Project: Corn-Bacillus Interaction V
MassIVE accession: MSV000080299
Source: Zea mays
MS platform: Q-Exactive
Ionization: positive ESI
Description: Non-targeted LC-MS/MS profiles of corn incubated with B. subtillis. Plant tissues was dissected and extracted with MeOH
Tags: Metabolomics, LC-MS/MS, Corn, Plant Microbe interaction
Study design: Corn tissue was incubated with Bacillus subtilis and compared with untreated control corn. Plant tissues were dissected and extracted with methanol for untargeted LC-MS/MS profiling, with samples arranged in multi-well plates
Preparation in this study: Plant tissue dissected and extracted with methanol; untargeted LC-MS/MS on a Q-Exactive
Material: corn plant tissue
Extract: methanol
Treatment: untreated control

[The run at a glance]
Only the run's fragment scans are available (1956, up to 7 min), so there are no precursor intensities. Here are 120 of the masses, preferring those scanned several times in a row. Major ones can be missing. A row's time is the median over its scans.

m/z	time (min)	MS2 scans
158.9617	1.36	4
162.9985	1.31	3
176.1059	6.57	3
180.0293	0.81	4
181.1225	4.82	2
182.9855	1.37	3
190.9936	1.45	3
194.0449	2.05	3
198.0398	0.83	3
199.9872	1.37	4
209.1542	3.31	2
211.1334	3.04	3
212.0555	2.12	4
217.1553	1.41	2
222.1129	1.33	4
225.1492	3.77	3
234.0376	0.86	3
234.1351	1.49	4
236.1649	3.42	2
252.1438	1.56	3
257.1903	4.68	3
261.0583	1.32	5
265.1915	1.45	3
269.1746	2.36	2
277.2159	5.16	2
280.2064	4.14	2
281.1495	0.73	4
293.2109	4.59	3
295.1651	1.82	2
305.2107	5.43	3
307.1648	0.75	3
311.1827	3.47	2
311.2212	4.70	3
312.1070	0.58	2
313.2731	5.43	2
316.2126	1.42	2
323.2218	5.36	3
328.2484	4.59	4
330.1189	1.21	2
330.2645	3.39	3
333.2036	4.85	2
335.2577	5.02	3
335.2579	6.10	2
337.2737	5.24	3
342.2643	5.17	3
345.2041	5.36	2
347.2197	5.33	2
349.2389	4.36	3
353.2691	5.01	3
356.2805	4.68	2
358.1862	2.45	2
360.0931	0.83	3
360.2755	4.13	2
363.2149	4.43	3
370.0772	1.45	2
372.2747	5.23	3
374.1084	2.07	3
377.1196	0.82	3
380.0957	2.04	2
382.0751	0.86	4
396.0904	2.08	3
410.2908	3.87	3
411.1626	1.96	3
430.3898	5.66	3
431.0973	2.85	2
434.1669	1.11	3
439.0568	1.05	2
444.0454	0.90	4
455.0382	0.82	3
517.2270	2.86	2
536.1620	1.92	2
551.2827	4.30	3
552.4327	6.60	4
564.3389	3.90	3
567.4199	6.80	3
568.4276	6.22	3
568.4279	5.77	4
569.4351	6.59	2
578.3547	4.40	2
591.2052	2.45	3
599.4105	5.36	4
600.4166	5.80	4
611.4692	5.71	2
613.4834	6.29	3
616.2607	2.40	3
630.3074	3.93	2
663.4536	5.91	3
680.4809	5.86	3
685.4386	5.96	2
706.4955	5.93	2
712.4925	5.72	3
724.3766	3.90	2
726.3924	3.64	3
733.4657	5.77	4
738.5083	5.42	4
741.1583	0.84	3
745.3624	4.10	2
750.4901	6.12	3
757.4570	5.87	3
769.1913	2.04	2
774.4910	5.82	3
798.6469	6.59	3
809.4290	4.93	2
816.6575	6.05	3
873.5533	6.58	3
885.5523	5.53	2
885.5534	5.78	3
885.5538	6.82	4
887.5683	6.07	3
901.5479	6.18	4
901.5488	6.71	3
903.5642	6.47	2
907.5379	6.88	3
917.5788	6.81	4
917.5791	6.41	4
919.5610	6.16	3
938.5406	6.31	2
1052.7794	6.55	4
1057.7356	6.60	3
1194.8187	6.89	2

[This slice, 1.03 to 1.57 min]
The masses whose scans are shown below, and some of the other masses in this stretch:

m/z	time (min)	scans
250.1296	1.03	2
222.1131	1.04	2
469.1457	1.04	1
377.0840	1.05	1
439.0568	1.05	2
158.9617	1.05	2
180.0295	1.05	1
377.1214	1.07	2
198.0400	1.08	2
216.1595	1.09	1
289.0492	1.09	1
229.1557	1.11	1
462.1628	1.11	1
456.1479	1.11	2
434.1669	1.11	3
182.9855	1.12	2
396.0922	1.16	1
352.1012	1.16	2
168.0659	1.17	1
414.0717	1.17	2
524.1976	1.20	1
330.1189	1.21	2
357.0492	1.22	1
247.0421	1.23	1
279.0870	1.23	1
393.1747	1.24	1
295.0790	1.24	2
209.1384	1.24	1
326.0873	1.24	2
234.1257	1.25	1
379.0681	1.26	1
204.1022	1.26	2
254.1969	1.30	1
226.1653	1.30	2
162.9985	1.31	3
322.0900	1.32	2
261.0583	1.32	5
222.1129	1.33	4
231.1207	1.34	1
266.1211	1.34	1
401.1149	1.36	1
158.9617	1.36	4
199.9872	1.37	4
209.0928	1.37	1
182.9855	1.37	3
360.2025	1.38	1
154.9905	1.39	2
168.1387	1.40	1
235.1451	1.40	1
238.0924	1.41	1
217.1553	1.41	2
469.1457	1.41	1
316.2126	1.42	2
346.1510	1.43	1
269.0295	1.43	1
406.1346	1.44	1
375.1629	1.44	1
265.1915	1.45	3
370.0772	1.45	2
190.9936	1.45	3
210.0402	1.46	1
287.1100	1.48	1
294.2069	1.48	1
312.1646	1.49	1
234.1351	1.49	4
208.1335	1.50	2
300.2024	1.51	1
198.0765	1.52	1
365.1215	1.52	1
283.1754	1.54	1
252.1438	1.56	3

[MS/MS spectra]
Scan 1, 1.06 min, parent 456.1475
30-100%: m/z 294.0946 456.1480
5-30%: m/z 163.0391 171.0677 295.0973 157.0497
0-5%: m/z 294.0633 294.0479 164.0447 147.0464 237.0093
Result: C18H27NNaO11+; most likely C18H27NO11 as [M+Na]+. No structure assigned. This ion alone may not settle the call.
Assigned peaks: 157.0497 C7H9O4+; 163.0391 C9H7O3+; 171.0677 C11H9NO+•; 294.0946 C12H17NNaO6+; 456.1480 precursor

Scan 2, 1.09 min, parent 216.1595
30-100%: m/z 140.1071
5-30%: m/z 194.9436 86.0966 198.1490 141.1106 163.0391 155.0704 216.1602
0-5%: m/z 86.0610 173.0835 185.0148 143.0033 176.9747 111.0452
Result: The ion is C11H22NO3+.
Assigned peaks: 86.0610 C4H8NO+; 86.0966 C5H12N+; 140.1071 C8H14NO+ (loss of C3H8O2); 198.1490 C11H20NO2+ (loss of H2O); 216.1602 precursor

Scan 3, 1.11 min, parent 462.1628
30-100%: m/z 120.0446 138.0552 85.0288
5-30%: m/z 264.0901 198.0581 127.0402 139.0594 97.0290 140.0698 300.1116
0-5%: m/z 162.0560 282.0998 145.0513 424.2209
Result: Fragments with one fitting formula: 138.0552 C7H8NO2+, 97.0290 C5H5O2+, 85.0288 C4H5O2+. Formula: undetermined. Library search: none.

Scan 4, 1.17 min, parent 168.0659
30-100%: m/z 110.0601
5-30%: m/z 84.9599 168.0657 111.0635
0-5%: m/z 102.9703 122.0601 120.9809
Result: C8H10NO3+; most likely C8H9NO3 as [M+H]+. No structure assigned.
Assigned peaks: 110.0601 C6H8NO+ (loss of C2H2O2); 168.0657 precursor

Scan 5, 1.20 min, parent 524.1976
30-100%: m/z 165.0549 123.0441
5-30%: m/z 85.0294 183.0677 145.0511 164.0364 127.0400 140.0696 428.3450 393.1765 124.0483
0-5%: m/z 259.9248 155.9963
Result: Tentative: Perseitol Heptaacetate (C21H30O14, [M+NH4]+), CC(=O)OCC(OC(C)=O)C(OC(C)=O)C(OC(C)=O)C(OC(C)=O)C(COC(C)=O)OC(C)=O, or a close isomer.
Assigned peaks: 85.0294 C4H5O2+; 123.0441 C7H7O2+; 127.0400 C6H7O3+; 165.0549 C9H9O3+; 183.0677 C12H9NO+•

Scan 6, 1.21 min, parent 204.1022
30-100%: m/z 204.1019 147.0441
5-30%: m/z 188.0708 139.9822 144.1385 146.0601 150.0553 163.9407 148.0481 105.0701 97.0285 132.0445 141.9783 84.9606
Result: Tentatively N-cyclopropyl-3-(4-hydroxyphenyl)prop-2-enamide, O=C(C=Cc1ccc(O)cc1)NC1CC1 or a related isomer (C12H13NO2, [M+H]+).
Assigned peaks: 97.0285 C5H5O2+; 105.0701 C8H9+ (loss of C4H5NO2); 132.0445 C8H6NO+ (loss of C4H8O); 146.0601 C9H8NO+ (loss of C3H6O); 147.0441 C9H7O2+ (loss of C3H7N); 150.0553 C8H8NO2+ (loss of C4H6); 188.0708 C11H10NO2+ (loss of CH4); 204.1019 precursor
Possible structures (probability): N-cyclopropyl-3-(4-hydroxyphenyl)prop-2-enamide, O=C(C=Cc1ccc(O)cc1)NC1CC1 as [M+H]+ (0.41); CC(CO)NC(=O)C=Cc1ccc(O)cc1 as [M+H-H2O]+ (0.04); 3-(4-hydroxyphenyl)-N-[(2R)-2-hydroxypropyl]prop-2-enamide, CC(O)CNC(=O)C=Cc1ccc(O)cc1 as [M+H-H2O]+ (0.03); none of these (0.52)

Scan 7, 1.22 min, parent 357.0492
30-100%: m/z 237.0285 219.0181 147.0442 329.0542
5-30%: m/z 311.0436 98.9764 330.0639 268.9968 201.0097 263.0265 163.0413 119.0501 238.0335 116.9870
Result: Losses from the precursor: CO to 329.0542, CH2O2 to 311.0436. Formula: undetermined. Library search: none.

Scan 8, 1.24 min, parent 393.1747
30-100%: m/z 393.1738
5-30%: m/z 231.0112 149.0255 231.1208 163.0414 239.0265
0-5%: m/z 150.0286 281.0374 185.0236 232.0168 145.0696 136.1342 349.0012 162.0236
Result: Tentative composition C15H30NaO10+. A better scan would help confirm this.

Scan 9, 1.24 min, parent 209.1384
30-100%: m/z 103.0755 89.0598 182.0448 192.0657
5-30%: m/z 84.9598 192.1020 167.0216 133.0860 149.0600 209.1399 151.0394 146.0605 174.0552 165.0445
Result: Tentatively COCCOCCOCCOCCO (C9H20O5, [M+H]+).

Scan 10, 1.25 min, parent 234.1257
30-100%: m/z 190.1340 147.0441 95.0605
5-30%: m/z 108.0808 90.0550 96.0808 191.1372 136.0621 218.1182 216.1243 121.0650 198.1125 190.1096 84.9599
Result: Fragments with one fitting formula: 121.0650 C8H9O+, 108.0808 C7H10N+, 96.0808 C6H10N+, 95.0605 C5H7N2+, 90.0550 C3H8NO2+. Formula: undetermined. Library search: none.

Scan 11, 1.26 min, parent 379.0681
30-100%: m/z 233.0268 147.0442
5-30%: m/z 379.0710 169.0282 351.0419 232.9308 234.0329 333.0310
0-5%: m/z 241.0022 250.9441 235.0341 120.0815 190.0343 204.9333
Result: Ranked ion formulas (unconfirmed): C13H16N4NaO6S+, score 0.11. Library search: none.

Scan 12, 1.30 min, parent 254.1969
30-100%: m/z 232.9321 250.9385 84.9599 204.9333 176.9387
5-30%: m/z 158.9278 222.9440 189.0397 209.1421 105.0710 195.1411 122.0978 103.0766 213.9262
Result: Tentative composition C11H28NO5+. A better scan would help confirm this. Much of the strong signal is not assigned to this ion.

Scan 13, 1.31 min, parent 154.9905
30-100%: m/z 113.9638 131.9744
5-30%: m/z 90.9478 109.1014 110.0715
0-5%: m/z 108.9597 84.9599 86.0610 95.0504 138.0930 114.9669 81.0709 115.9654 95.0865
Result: Probably not a sample metabolite as such: iron adduct ion, FeC4H7N2O+.

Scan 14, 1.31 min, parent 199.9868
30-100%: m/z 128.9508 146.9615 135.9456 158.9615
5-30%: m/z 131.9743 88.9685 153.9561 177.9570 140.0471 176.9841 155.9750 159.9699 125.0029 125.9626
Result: Reads as inorganic or metal-containing ion.

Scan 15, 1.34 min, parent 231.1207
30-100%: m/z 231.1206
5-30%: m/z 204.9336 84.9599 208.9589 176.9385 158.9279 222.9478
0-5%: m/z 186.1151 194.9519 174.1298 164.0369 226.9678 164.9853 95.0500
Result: Formula: undetermined. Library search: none.

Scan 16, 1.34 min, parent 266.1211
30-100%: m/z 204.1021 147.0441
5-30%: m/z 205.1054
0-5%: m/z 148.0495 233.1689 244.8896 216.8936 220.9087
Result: C14H20NO2S+; most likely C14H20NO2S as [M]+. No structure assigned.
Assigned peaks: 147.0441 C9H7O2+; 204.1021 C12H14NO2+ (loss of C2H6S)
Possible structures for C14H20NO2S [M]+ (probability): C[S+](C)CCCNC(=O)C=Cc1ccc(O)cc1 (in silico) (0.24); none of these (0.76)

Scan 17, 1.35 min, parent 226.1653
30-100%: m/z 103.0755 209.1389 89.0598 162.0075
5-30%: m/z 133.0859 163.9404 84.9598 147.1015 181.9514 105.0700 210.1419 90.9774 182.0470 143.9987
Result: Elutes with scan 9, and the two masses fit one molecule, C9H20O5, as [M+H]+ there and [M+NH4]+ here. Tentatively COCCOCCOCCOCCO (C9H20O5, [M+NH4]+). Likely class: Organooxygen compounds.
Assigned peaks: 89.0598 C4H9O2+; 103.0755 C5H11O2+; 105.0700 C8H9+; 147.1015 C7H15O3+; 209.1389 C9H21O5+ (loss of NH3)
Possible structures for C9H20O5 [M+NH4]+ (probability): COCCOCCOCCOCCO (0.62); none of these (0.38)

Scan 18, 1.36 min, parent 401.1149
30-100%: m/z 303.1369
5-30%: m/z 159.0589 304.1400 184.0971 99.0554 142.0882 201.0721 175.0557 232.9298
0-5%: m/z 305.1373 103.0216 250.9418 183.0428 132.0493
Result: Tentatively S-acetylphosphopantotheine, CC(=O)SCCNC(=O)CCNC(=O)C(O)C(C)(C)COP(=O)(O)O (C13H25N2O8PS, [M+H]+). Likely class: Carboxylic acids and derivatives.
Assigned peaks: 99.0554 C4H7N2O+; 103.0216 C4H7OS+; 159.0589 C6H11N2OS+; 184.0971 C9H14NO3+; 303.1369 C13H23N2O4S+ (loss of H3PO4)
Possible structures for C13H25N2O8PS [M+H]+ (probability): S-acetylphosphopantotheine, CC(=O)SCCNC(=O)CCNC(=O)C(O)C(C)(C)COP(=O)(O)O (0.69); none of these (0.31)

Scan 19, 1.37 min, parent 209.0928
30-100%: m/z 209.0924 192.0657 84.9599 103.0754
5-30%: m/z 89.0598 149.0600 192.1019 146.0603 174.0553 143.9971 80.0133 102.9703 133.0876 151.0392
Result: C10H13N2O3+; most likely C10H12N2O3 as [M+H]+. No structure assigned.
Assigned peaks: 80.0133 C4H2NO+; 89.0598 C4H9O2+; 146.0603 C9H8NO+ (loss of CH5NO2); 149.0600 C9H9O2+ (loss of CH4N2O); 151.0392 C8H7O3+ (loss of C2H6N2); 174.0553 C10H8NO2+ (loss of H2O + NH3); 192.0657 C10H10NO3+ (loss of NH3); 209.0924 precursor

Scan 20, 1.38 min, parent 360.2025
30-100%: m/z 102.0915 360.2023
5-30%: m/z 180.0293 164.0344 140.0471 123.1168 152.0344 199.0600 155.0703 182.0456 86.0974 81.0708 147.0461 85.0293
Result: C17H30NO7+; most likely C17H29NO7 as [M+H]+. No structure assigned. A better scan would help confirm this.
Assigned peaks: 81.0708 C6H9+; 85.0293 C4H5O2+; 86.0974 C5H12N+; 102.0915 C5H12NO+; 123.1168 C9H15+; 140.0471 C7H8O3+•; 152.0344 C7H6NO3+; 155.0703 C8H11O3+; 164.0344 C8H6NO3+; 180.0293 C8H6NO4+; 182.0456 C8H8NO4+; 199.0600 C9H11O5+; 360.2023 precursor
Possible structures for C17H29NO7 [M+H]+ (probability): CC1(C)CC(OC(=O)CC(CC(=O)O)C(=O)O)CC(C)(C)N1CCO (in silico) (0.11); none of these (0.89)

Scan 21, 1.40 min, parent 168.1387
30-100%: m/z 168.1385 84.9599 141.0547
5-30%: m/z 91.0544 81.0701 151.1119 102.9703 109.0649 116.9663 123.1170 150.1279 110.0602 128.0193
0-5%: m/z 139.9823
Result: The ion is C10H18NO+.
Assigned peaks: 81.0701 C6H9+ (loss of C4H9NO); 91.0544 C7H7+; 109.0649 C7H9O+ (loss of C3H9N); 110.0602 C6H8NO+ (loss of C4H10); 123.1170 C9H15+ (loss of CH3NO); 150.1279 C10H16N+ (loss of H2O); 151.1119 C10H15O+ (loss of NH3); 168.1385 precursor
Possible structures (probability): Atagabalin, CC1CC(CN)(CC(=O)O)CC1C as [M+H-H2O]+ (0.25); Buccoxime, CC12CCCC(C)(CC1)C2=NO as [M+H]+ (0.05); 5,7,7-trimethyl-2-azabicyclo[4.1.1]octan-3-one, CC1CC(=O)NC2CC1C2(C)C as [M+H]+ (0.03); none of these (0.67)

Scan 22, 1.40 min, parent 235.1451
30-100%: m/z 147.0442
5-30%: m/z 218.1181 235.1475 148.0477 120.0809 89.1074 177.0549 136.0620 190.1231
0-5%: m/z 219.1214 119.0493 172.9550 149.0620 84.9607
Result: [M+H]+ of C13H18N2O2, probably Coumaroyl putrescin, NCCCCNC(=O)C=Cc1ccc(O)cc1. Likely class: Cinnamic acids and derivatives.
Assigned peaks: 89.1074 C4H13N2+ (*NCCCCN); 120.0809 C8H10N+; 147.0442 C9H7O2+ coumaroyl acylium; 190.1231 C12H16NO+ (loss of CH3NO); 218.1181 C13H16NO2+ (loss of NH3)
Possible structures for C13H18N2O2 [M+H]+ (probability): Coumaroyl putrescin, NCCCCNC(=O)C=Cc1ccc(O)cc1 (0.76); none of these (0.24)

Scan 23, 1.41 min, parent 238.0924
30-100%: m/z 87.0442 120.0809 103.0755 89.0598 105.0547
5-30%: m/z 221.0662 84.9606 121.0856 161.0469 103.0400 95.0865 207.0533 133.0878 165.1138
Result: C8H16NO7+; most likely C8H12O7 as [M+NH4]+. No structure assigned.
Assigned peaks: 87.0442 C4H7O2+; 89.0598 C4H9O2+; 95.0865 C7H11+; 103.0400 C4H7O3+; 103.0755 C5H11O2+; 105.0547 C4H9O3+; 221.0662 C8H13O7+ (loss of NH3)

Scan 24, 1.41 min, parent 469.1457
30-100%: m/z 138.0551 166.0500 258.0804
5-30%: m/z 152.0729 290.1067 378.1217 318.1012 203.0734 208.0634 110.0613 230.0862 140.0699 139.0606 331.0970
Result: Fragments with one fitting formula: 138.0551 C7H8NO2+. Formula: undetermined. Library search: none.

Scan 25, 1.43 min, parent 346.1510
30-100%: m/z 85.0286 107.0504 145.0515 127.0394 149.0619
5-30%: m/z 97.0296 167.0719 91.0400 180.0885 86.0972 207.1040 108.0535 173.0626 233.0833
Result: Tentative composition C15H24NO8+. A better scan would help confirm this.
Assigned peaks: 85.0286 C4H5O2+; 91.0400 C3H7O3+; 127.0394 C6H7O3+

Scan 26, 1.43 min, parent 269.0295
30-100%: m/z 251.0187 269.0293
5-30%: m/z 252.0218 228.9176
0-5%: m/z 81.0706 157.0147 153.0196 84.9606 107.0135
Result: Losses from the precursor: H2O to 251.0187. Ranked ion formulas (unconfirmed): C12H13O3S2+, score 0.10. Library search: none.

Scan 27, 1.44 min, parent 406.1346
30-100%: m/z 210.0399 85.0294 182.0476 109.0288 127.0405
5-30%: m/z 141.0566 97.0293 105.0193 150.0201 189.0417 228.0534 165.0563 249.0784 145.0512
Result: The ion is C16H24NO11+. Likely class: Organooxygen compounds. A better scan would help confirm this.
Assigned peaks: 85.0294 C4H5O2+; 97.0293 C5H5O2+; 105.0193 C3H5O4+; 109.0288 C6H5O2+; 189.0417 C10H7NO3+•; 210.0399 C9H8NO5+

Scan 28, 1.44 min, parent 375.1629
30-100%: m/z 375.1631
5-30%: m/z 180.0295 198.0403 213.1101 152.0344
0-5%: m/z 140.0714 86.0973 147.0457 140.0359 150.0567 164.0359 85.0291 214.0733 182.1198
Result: Losses from the precursor: C6H10O5 to 213.1101. Fragments with one fitting formula: 140.0714 C7H10NO2+, 86.0973 C5H12N+, 85.0291 C4H5O2+. Commonly read as 86.0973 (leucine or isoleucine immonium), though other structures fit. Formula: undetermined. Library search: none.

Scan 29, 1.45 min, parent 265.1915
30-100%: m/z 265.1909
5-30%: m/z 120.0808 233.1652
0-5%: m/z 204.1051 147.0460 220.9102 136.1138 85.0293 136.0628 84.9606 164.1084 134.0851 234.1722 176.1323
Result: Tentative composition C15H25N2O2+.
Assigned peaks: 85.0293 C4H5O2+; 120.0808 C8H10N+; 136.0628 C7H8N2O+•; 233.1652 C14H21N2O+ (loss of CH4O); 265.1909 precursor

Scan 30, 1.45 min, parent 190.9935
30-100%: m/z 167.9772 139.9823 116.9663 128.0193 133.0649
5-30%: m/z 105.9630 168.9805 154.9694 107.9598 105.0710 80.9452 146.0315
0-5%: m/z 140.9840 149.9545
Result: Reads as inorganic or metal-containing ion.

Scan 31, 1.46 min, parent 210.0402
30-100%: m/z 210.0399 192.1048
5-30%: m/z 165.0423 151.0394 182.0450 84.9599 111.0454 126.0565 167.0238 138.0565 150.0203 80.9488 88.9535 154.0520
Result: The ion is C9H8NO5+. A better scan would help confirm this.

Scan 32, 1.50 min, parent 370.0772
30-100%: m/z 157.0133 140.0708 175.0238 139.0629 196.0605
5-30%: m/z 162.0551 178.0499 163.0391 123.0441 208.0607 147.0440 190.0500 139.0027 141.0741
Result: Tentative composition C15H16NO10+. A better scan would help confirm this.
Assigned peaks: 123.0441 C7H7O2+; 139.0629 C7H9NO2+•; 140.0708 C7H10NO2+; 147.0440 C9H7O2+; 157.0133 C6H5O5+; 162.0551 C9H8NO2+; 163.0391 C9H7O3+; 175.0238 C6H7O6+; 178.0499 C9H8NO3+; 190.0500 C10H8NO3+; 196.0605 C9H10NO4+; 208.0607 C10H10NO4+

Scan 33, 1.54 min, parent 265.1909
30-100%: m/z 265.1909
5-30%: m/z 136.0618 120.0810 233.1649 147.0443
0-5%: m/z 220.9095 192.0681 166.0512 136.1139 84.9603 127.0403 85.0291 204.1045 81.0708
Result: Tentative composition C15H25N2O2+.

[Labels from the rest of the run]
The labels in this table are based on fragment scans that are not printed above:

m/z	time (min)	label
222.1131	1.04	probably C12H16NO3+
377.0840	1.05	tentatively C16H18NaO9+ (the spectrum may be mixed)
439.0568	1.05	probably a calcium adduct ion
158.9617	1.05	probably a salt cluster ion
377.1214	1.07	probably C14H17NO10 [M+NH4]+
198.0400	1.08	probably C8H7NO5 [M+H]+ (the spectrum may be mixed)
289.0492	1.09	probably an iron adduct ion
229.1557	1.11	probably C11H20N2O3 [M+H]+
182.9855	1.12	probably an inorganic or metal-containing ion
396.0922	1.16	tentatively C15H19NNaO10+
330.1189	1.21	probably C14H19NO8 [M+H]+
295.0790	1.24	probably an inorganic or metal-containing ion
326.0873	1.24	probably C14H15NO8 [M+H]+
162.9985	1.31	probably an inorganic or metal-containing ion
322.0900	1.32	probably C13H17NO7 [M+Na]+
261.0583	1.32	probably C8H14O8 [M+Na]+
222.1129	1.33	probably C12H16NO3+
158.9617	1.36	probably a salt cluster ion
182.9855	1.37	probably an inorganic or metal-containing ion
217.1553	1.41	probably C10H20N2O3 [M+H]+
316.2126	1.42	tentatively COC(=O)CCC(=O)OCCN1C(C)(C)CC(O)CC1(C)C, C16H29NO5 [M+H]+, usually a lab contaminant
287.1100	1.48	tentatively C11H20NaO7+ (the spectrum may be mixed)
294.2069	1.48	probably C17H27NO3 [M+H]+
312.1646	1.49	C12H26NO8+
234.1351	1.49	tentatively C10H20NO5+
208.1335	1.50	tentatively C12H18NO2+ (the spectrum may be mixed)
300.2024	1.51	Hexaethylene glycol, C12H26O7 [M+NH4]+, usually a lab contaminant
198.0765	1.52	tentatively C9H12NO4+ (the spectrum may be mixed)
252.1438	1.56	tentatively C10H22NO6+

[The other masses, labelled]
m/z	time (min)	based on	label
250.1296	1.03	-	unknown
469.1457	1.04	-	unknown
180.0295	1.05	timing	probably [M+H-H2O]+ of the molecule that gives 198.0400 (C8H7NO5)
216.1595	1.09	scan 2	C11H22NO3+
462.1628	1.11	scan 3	unknown
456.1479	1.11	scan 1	probably C18H27NO11 [M+Na]+
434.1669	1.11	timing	probably [M+H]+ of the molecule that gives 456.1479 (C18H27NO11)
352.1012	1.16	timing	probably [M+Na]+ of the molecule that gives 330.1189 (C14H19NO8)
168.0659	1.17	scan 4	probably C8H9NO3 [M+H]+
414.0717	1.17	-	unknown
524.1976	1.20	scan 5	tentatively Perseitol Heptaacetate or an isomer, C21H30O14 [M+NH4]+
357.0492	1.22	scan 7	unknown
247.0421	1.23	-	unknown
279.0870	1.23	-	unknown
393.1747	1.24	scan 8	tentatively C15H30NaO10+
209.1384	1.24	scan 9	tentatively COCCOCCOCCOCCO, C9H20O5 [M+H]+, usually a lab contaminant
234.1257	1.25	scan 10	unknown
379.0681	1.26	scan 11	unknown
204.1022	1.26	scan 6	tentatively N-cyclopropyl-3-(4-hydroxyphenyl)prop-2-enamide or an isomer, C12H13NO2 [M+H]+
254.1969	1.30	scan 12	tentatively C11H28NO5+ (the spectrum may be mixed)
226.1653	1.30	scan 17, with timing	probably [M+NH4]+ of the molecule that gives 209.1384 (tentatively COCCOCCOCCOCCO), usually a lab contaminant
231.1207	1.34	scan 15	unknown
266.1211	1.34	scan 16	probably C14H20NO2S [M]+
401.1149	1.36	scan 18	tentatively S-acetylphosphopantotheine, C13H25N2O8PS [M+H]+
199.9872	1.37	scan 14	probably an inorganic or metal-containing ion
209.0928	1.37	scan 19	probably C10H12N2O3 [M+H]+
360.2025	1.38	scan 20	probably C17H29NO7 [M+H]+
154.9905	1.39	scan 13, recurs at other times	probably an iron adduct ion (perhaps background, or a peak's tail)
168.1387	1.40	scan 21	C10H18NO+
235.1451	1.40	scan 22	likely Coumaroyl putrescin, C13H18N2O2 [M+H]+
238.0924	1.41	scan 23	probably C8H12O7 [M+NH4]+
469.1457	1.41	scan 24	unknown
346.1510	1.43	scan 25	tentatively C15H24NO8+
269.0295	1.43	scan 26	unknown
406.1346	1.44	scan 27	probably C16H24NO11+
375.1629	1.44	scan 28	unknown
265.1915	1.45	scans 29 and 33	tentatively C15H25N2O2+
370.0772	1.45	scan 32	tentatively C15H16NO10+
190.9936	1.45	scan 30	probably an inorganic or metal-containing ion
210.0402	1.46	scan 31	probably C9H8NO5+
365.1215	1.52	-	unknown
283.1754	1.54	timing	probably [M+H]+ of the molecule that gives 300.2024 (Hexaethylene glycol), usually a lab contaminant

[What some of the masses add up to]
- At 1.08 min, 2 masses probably come from one molecule, C8H7NO5: 198.0400 [M+H]+ and 180.0295 [M+H-H2O]+.
- At 1.11 min, 2 masses probably come from one molecule, C18H27NO11: 456.1479 [M+Na]+ and 434.1669 [M+H]+.
- At 1.21 min, 2 masses probably come from one molecule, C14H19NO8: 330.1189 [M+H]+ and 352.1012 [M+Na]+.
- At 1.24 min, 2 masses probably come from one molecule, tentatively COCCOCCOCCOCCO (C9H20O5), usually a lab contaminant: 209.1384 [M+H]+ and 226.1653 [M+NH4]+.
- At 1.51 min, 2 masses probably come from one molecule, Hexaethylene glycol (C12H26O7), usually a lab contaminant: 300.2024 [M+NH4]+ and 283.1754 [M+H]+.